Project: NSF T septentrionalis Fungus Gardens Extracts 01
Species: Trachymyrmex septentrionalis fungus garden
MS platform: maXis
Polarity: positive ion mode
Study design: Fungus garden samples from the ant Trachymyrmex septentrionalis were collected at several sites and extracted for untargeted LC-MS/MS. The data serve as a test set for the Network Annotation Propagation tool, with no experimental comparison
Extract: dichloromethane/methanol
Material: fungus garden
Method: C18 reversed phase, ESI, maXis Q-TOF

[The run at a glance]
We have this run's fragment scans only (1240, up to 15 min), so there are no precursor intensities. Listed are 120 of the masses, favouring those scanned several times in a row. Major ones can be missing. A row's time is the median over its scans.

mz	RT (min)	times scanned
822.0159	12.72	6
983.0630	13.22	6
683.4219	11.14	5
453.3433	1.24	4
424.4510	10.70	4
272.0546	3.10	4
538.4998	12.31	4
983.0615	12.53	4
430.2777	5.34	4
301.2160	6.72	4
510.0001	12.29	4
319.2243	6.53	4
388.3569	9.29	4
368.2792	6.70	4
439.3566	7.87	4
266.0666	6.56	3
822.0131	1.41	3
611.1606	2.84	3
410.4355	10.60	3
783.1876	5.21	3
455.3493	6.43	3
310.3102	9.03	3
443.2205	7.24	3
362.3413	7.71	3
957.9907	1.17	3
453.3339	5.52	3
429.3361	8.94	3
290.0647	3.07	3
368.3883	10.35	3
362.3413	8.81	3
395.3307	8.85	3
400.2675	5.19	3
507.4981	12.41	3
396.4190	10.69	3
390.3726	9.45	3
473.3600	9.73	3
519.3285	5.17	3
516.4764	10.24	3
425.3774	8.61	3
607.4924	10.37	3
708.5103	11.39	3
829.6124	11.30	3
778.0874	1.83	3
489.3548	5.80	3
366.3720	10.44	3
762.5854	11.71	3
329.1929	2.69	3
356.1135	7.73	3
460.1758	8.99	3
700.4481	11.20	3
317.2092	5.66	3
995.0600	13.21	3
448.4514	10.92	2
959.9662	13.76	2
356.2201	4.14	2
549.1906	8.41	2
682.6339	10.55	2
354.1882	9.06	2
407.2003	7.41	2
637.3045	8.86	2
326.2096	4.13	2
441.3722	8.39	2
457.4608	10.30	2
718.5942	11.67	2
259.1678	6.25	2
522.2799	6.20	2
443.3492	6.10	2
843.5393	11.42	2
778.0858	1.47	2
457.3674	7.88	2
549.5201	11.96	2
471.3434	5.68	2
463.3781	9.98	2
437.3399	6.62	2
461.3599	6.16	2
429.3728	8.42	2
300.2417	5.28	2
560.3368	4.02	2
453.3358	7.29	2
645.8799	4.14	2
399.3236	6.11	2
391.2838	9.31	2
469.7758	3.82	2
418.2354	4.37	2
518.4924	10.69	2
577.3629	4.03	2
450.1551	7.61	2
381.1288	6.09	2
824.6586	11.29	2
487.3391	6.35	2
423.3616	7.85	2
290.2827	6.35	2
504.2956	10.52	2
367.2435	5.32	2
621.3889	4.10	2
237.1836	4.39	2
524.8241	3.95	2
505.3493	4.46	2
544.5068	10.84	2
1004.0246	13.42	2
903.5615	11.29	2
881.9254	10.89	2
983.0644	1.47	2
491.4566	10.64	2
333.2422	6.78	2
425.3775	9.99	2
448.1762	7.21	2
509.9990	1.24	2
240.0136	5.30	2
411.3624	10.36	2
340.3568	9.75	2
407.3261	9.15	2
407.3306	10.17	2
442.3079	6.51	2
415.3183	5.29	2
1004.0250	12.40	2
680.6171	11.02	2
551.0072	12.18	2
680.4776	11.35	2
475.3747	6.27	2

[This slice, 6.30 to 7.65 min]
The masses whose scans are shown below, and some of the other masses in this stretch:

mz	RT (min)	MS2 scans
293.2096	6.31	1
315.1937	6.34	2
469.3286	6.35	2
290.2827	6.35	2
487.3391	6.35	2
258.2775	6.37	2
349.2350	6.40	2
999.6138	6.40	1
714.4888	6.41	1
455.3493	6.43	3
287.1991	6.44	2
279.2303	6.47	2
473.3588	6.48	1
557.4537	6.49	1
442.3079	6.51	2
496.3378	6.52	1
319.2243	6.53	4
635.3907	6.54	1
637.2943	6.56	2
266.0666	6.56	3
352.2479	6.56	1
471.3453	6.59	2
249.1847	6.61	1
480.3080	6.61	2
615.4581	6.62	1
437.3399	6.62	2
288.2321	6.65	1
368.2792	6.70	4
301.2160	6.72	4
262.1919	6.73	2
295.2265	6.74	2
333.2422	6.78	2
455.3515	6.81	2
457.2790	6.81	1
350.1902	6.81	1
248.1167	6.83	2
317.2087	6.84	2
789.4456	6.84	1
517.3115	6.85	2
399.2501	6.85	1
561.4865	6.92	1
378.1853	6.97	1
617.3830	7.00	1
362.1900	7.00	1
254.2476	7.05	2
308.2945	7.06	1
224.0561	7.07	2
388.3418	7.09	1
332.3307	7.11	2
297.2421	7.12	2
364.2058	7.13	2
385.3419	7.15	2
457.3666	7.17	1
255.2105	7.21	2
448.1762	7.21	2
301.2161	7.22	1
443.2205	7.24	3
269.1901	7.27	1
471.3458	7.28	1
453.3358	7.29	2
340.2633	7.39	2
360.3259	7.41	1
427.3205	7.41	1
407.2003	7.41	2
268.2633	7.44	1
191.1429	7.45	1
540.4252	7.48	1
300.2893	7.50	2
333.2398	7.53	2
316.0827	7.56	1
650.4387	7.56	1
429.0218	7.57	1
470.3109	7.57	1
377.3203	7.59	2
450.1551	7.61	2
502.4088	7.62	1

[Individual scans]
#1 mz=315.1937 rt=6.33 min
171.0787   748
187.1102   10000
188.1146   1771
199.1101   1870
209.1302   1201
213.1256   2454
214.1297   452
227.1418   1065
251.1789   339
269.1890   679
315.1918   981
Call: Composition C20H27O3+; not identified further. A better scan would help confirm this.

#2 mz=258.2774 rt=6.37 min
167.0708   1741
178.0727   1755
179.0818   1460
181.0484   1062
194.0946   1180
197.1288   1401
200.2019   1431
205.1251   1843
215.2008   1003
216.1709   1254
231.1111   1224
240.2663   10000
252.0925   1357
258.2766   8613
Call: Precursor loses H2O to 240.2663.

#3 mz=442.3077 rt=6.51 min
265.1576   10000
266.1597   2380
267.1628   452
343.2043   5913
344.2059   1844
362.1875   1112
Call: Ion formula probably C31H40NO+.
Annotated peaks: 265.1576 C19H21O+; 343.2043 C25H27O+ (C6H13N lost)

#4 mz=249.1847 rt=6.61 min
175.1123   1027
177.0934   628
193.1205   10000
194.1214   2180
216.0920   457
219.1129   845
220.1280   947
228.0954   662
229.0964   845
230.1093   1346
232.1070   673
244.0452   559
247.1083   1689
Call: Composition C16H25O2+; not identified further. A better scan would help confirm this.

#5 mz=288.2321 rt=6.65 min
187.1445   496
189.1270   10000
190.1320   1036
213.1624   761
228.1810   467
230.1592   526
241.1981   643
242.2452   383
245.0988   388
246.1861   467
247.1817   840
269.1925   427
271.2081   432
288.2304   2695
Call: Ion formula probably C19H30NO+. A better scan would help confirm this.
Annotated peaks: 189.1270 C13H17O+ (C6H13N lost); 246.1861 C16H24NO+ (C3H6 lost); 288.2304 C19H30NO+ precursor

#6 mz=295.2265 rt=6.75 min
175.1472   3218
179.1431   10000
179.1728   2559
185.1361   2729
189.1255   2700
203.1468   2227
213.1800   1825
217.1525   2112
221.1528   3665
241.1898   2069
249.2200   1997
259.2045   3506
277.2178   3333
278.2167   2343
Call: Composition C18H31O3+; not identified further. Much of the strong signal is not assigned to this ion.

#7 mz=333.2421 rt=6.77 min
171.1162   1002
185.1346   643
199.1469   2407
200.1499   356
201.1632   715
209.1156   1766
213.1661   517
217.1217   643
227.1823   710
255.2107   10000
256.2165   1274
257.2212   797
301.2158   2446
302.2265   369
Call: Ion C21H33O3+, likely [M+H]+ of C21H32O3; structure open. A better scan would help confirm this.
Annotated peaks: 171.1162 C13H15+; 201.1632 C15H21+; 217.1217 C14H17O2+; 255.2107 C19H27+ (C2H6O3 lost); 301.2158 C20H29O2+ (CH4O lost)

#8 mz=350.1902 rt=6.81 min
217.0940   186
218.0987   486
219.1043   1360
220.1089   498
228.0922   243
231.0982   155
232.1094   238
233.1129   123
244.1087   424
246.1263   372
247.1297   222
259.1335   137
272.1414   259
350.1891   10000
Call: Ion formula probably C26H24N+.

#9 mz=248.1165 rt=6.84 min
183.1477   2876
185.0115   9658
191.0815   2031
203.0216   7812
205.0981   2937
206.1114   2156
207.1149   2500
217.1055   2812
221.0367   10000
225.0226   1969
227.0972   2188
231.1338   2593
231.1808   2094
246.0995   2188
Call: Ion formula probably C10H19ClN3O2+. A better scan would help confirm this. Much of the strong signal is not assigned to this ion.

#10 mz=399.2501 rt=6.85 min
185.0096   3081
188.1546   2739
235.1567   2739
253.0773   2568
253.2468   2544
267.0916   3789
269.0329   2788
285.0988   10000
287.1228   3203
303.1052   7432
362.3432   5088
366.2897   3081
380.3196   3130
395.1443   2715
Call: Ion formula probably C18H40O7P+. A better scan would help confirm this. Much of the strong signal is not assigned to this ion.

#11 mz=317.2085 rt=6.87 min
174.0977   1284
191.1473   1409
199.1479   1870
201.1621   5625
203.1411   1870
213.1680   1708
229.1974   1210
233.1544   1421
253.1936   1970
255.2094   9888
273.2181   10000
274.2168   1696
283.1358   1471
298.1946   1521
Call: Ion formula probably C18H30NaO3+.

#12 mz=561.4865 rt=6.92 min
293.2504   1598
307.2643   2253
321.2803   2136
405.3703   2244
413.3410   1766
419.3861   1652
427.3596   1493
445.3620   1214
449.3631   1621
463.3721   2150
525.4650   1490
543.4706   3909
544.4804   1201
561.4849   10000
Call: Ion formula probably C36H65O4+.

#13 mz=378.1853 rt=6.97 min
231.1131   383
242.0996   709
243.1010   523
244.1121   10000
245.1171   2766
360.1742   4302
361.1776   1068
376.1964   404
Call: Precursor loses H2O to 360.1742. Formula candidates: C17H33NO4PS+, score 0.24; C19H28N3O3S+, score 0.10.

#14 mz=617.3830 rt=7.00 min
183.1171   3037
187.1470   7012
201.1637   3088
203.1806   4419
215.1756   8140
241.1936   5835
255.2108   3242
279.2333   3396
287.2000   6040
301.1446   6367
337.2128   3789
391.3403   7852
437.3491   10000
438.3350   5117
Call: Ion formula probably C39H53O6+. Much of the strong signal is not assigned to this ion.

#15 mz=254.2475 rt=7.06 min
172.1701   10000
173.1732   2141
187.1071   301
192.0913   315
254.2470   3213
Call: Composition C16H32NO+; not identified further. A better scan would help confirm this.
Annotated peaks: 172.1701 C10H22NO+ (C6H10 lost); 254.2470 C16H32NO+ precursor
Ranked candidates for C16H31NO [M+H]+: N-cyclohexyldecanamide, CCCCCCCCCC(=O)NC1CCCCC1: 8%; N-(3-methylcyclopentyl)decanamide, CCCCCCCCCC(=O)NC1CCC(C)C1: 3%; none of these: 89%

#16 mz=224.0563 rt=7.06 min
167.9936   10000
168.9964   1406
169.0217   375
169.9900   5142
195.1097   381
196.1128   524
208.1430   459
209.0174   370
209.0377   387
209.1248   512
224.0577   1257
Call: Ion C11H14NS2+, likely [M+H]+ of C11H13NS2; structure open. Class: Benzothiazoles. A better scan would help confirm this.
Annotated peaks: 167.9936 C7H6NS2+ (C4H8 lost); 224.0577 C11H14NS2+ precursor
Ranked candidates for C11H13NS2 [M+H]+: 2-tert-butylsulfanyl-1,3-benzothiazole, CC(C)(C)Sc1nc2ccccc2s1: 17%; Butylcaptax, CCCCSc1nc2ccccc2s1: 5%; 2-butan-2-ylsulfanyl-1,3-benzothiazole, CCC(C)Sc1nc2ccccc2s1: 3%; none of these: 75%

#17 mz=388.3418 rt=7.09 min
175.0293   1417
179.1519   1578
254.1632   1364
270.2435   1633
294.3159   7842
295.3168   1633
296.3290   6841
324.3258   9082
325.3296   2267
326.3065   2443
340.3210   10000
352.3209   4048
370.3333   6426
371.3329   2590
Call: Composition C22H46NO4+; not identified further.

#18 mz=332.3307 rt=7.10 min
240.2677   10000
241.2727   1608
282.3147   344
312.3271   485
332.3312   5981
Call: Tentatively Benzyl-dimethyl-tetradecylammonium, CCCCCCCCCCCCCC[N+](C)(C)Cc1ccccc1 or a related isomer (C23H42N, [M]+). Class: Benzene and substituted derivatives.
Annotated peaks: 240.2677 C16H34N+ (C7H8 lost); 332.3312 C23H42N+ precursor

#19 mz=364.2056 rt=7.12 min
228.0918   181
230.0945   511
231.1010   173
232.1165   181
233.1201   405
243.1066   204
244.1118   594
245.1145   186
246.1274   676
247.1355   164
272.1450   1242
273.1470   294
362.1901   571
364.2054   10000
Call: Ion formula probably C27H26N+. A better scan would help confirm this.

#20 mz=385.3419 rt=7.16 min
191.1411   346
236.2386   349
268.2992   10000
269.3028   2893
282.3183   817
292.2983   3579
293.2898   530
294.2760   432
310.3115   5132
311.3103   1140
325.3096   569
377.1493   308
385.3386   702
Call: Ion formula probably C22H45N2O3+. A better scan would help confirm this.
Annotated peaks: 268.2992 C18H38N+; 292.2983 C20H38N+ (C2H7NO3 lost); 310.3115 C20H40NO+ (C2H5NO2 lost); 325.3096 C21H41O2+ (CH4N2O lost); 385.3386 C22H45N2O3+ precursor

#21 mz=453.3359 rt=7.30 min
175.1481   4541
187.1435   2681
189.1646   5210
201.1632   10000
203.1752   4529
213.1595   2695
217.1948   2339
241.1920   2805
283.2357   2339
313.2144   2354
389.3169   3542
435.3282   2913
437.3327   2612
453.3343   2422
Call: Composition C30H45O3+; not identified further. Much of the strong signal is not assigned to this ion.

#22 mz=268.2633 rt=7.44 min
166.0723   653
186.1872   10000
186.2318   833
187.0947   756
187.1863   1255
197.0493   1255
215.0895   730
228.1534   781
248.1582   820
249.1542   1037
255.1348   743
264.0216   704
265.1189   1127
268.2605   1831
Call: Composition C17H34NO+; not identified further. A better scan would help confirm this. Much of the strong signal is not assigned to this ion.

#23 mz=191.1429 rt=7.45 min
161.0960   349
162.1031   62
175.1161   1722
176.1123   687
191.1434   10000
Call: Ion C13H19O+, likely [M+H]+ of C13H18O; structure open.

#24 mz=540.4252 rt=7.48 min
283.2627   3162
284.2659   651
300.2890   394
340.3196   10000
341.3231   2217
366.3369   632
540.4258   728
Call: Ion C31H58NO6+, likely [M+H]+ of C31H57NO6; structure open. Class: Fatty Acyls.
Annotated peaks: 283.2627 C18H35O2+; 340.3196 C21H42NO2+; 366.3369 C23H44NO2+; 540.4258 C31H58NO6+ precursor
Ranked candidates for C31H57NO6 [M+H]+: CCCCCCCCCCCCCCCC(=O)OCCN1C(C)(C)CC(OC(=O)CCC(=O)O)CC1(C)C (in silico): 23%; none of these: 77%

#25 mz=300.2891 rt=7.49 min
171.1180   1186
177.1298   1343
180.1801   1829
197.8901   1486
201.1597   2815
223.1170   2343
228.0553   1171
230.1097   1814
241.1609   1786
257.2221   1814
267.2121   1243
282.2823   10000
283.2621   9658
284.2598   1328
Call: Composition C18H38NO2+; not identified further.

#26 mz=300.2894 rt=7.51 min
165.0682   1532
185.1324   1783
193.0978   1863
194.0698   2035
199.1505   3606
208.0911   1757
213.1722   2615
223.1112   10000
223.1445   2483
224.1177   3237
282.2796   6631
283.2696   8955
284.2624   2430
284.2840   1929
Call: Composition C18H38NO2+; not identified further. Much of the strong signal is not assigned to this ion.

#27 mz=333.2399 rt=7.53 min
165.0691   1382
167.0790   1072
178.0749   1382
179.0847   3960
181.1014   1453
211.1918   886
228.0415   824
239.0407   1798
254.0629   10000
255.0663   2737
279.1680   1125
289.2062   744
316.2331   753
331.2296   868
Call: Ion formula probably C19H34NaO3+. Another ion of the same compound would help confirm this. Much of the strong signal is not assigned to this ion.

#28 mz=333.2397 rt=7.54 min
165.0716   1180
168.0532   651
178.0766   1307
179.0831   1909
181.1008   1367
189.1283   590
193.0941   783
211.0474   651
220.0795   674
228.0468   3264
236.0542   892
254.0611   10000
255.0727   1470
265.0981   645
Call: Ion formula probably C19H34NaO3+. Another ion of the same compound would help confirm this. Much of the strong signal is not assigned to this ion.

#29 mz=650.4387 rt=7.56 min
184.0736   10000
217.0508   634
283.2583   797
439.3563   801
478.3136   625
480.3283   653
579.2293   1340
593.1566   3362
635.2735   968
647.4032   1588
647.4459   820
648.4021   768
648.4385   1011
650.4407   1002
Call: Probably PC 25:1;O, C33H64NO9P, as [M+H]+.
Annotated peaks: 184.0736 C5H15NO4P+

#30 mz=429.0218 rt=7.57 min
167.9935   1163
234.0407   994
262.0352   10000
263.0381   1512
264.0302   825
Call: Formula candidates: C10H15N4O11P2+, score 0.09.

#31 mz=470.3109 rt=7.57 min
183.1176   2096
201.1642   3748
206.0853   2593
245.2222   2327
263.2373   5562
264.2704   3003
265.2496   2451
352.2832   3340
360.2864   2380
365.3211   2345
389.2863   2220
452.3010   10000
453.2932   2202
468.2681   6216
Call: Ion formula probably C25H44NO7+.

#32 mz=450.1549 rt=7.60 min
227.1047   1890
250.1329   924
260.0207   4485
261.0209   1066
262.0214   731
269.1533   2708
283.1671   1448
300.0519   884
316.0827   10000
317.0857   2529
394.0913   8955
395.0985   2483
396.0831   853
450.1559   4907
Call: Ion formula probably C26H28NO2S2+.
Annotated peaks: 260.0207 C13H10NOS2+; 269.1533 C18H21O2+; 300.0519 C16H14NOS2+; 316.0827 C17H18NOS2+; 394.0913 C22H20NO2S2+ (C4H8 lost); 450.1559 C26H28NO2S2+ precursor

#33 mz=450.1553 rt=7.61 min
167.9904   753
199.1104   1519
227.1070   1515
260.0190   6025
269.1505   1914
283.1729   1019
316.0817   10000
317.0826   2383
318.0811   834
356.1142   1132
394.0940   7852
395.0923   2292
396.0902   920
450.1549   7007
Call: Ion formula probably C26H28NO2S2+.
Annotated peaks: 227.1070 C15H15O2+; 260.0190 C13H10NOS2+; 316.0817 C17H18NOS2+; 356.1142 C20H22NOS2+ (C6H6O lost); 394.0940 C22H20NO2S2+ (C4H8 lost); 450.1549 C26H28NO2S2+ precursor

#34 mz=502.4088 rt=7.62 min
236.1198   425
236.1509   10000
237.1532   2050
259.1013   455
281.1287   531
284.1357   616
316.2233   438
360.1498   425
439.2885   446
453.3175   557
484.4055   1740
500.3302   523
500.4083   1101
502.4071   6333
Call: Ion formula probably C28H56NO6+. A better scan would help confirm this.

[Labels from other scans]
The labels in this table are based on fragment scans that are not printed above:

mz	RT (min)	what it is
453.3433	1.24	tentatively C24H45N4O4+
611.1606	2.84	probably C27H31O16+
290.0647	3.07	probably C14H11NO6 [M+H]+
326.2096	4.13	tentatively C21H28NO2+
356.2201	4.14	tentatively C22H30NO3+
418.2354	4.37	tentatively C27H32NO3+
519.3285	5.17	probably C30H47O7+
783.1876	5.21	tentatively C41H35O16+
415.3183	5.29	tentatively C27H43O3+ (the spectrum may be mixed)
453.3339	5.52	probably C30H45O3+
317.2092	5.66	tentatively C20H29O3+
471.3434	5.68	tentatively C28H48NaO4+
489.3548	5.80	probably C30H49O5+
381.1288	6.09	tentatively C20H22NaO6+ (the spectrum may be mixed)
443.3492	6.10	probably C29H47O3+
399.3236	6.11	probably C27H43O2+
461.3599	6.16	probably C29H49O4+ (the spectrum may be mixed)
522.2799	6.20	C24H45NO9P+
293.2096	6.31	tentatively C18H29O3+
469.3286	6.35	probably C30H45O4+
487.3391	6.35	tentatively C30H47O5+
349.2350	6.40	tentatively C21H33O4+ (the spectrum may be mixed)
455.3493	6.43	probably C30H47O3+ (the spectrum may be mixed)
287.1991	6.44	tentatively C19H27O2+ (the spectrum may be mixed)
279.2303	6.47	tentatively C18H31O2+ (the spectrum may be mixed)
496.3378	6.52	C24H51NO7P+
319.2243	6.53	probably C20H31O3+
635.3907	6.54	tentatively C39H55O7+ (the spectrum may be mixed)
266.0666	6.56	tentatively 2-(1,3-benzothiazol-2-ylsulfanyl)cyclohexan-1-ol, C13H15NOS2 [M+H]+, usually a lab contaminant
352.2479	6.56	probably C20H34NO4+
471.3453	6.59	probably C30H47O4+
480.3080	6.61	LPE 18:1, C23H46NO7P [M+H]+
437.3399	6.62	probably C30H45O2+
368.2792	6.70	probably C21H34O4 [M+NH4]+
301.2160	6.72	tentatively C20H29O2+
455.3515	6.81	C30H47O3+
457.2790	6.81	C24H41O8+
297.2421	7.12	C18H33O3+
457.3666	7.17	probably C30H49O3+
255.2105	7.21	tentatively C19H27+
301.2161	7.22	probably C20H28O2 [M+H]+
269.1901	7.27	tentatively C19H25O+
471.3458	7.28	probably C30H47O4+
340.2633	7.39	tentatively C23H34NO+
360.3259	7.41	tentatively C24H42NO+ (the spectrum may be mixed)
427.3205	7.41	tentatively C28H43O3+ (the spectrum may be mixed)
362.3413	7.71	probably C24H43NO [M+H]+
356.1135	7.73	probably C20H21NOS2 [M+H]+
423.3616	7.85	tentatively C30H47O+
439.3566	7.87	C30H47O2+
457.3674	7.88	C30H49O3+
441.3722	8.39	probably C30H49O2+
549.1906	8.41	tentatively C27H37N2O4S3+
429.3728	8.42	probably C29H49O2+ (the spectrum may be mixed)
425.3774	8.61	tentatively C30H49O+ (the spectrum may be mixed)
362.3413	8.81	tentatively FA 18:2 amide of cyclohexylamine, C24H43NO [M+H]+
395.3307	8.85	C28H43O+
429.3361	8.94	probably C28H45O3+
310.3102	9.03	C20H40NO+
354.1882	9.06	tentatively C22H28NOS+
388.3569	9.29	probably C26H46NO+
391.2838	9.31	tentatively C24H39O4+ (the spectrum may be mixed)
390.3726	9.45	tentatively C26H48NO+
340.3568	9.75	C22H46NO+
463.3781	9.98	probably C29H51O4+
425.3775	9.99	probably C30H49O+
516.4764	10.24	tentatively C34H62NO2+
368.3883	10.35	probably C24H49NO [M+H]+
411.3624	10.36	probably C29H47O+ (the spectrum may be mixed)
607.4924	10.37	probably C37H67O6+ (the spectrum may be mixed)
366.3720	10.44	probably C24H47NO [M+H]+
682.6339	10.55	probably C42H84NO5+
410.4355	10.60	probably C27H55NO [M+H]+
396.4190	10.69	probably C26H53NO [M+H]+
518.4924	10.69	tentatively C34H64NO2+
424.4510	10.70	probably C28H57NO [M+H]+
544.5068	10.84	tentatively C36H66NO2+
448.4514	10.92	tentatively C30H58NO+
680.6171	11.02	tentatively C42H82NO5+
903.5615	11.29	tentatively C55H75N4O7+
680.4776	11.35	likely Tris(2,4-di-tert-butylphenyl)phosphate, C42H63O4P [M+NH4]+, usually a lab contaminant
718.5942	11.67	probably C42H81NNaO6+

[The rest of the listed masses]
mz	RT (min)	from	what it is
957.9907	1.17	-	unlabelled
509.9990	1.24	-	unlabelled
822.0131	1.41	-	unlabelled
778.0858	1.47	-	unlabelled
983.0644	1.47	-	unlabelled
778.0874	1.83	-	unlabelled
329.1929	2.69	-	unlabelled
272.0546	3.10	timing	probably [M+H-H2O]+ of the molecule that gives 290.0647 (C14H11NO6)
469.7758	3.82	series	likely a PEG-type polymer or detergent, in a series 44.026 Da apart in neutral mass
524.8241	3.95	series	likely a PEG-type polymer or detergent, in a series 44.026 Da apart in neutral mass
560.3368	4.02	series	likely a PEG-type polymer or detergent, in a series 44.026 Da apart in neutral mass
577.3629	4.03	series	likely a PEG-type polymer or detergent, in a series 44.026 Da apart in neutral mass
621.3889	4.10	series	likely a PEG-type polymer or detergent, in a series 44.026 Da apart in neutral mass
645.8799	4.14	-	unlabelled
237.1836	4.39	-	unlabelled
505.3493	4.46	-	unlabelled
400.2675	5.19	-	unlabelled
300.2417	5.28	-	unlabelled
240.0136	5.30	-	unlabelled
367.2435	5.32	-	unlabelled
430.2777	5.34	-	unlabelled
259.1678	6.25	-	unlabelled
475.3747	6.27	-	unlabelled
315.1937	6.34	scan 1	probably C20H27O3+
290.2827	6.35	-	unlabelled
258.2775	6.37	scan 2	unlabelled
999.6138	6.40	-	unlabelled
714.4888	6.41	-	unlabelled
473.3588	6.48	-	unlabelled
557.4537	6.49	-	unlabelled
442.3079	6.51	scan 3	tentatively C31H40NO+
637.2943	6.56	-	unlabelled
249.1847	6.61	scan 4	probably C16H25O2+
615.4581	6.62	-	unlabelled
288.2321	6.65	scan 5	tentatively C19H30NO+
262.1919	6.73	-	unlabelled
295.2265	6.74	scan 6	probably C18H31O3+ (the spectrum may be mixed)
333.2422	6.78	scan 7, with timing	probably [M+H-H2O]+ of the molecule that gives 368.2792 (C21H34O4)
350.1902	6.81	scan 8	tentatively C26H24N+
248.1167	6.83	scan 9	tentatively C10H19ClN3O2+ (the spectrum may be mixed)
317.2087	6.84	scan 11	tentatively C18H30NaO3+
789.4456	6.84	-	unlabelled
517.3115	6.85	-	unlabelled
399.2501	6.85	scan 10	tentatively C18H40O7P+ (the spectrum may be mixed)
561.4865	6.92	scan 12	tentatively C36H65O4+
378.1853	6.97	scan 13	unlabelled
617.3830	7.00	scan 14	tentatively C39H53O6+ (the spectrum may be mixed)
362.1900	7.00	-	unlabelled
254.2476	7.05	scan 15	probably C16H32NO+
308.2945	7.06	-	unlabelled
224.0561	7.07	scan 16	probably C11H13NS2 [M+H]+
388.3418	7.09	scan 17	probably C22H46NO4+
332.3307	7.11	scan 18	tentatively Benzyl-dimethyl-tetradecylammonium or an isomer, C23H42N [M]+, usually a lab contaminant
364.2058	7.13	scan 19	tentatively C27H26N+
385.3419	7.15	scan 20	tentatively C22H45N2O3+
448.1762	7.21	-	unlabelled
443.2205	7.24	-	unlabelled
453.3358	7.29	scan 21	probably C30H45O3+ (the spectrum may be mixed)
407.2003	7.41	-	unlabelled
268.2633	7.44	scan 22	probably C17H34NO+ (the spectrum may be mixed)
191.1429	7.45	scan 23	probably C13H18O [M+H]+
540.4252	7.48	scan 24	probably C31H57NO6 [M+H]+
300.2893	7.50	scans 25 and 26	probably C18H38NO2+
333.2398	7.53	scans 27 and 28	tentatively C19H34NaO3+ (the spectrum may be mixed)
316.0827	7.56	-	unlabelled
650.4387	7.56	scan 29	likely PC 25:1;O, C33H64NO9P [M+H]+
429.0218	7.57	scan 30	unlabelled
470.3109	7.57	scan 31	tentatively C25H44NO7+
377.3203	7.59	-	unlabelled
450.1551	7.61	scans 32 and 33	tentatively C26H28NO2S2+
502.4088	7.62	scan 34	tentatively C28H56NO6+
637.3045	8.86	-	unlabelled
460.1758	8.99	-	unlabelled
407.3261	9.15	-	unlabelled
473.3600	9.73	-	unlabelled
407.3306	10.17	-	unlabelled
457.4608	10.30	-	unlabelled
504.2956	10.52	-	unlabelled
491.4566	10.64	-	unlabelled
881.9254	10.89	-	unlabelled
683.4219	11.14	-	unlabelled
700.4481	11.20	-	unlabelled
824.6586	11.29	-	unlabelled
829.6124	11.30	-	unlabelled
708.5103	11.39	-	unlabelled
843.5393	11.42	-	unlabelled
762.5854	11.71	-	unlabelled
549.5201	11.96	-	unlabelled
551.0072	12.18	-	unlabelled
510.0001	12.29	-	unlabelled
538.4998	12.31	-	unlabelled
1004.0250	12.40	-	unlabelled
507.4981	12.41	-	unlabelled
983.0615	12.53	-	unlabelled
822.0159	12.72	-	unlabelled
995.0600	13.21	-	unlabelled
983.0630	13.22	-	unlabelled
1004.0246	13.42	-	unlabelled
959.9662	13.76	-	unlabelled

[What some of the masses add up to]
- At 3.07 min, 2 masses probably come from one molecule, C14H11NO6: 290.0647 [M+H]+ and 272.0546 [M+H-H2O]+.
- At 6.70 min, 2 masses probably come from one molecule, C21H34O4: 368.2792 [M+NH4]+ and 333.2422 [M+H-H2O]+.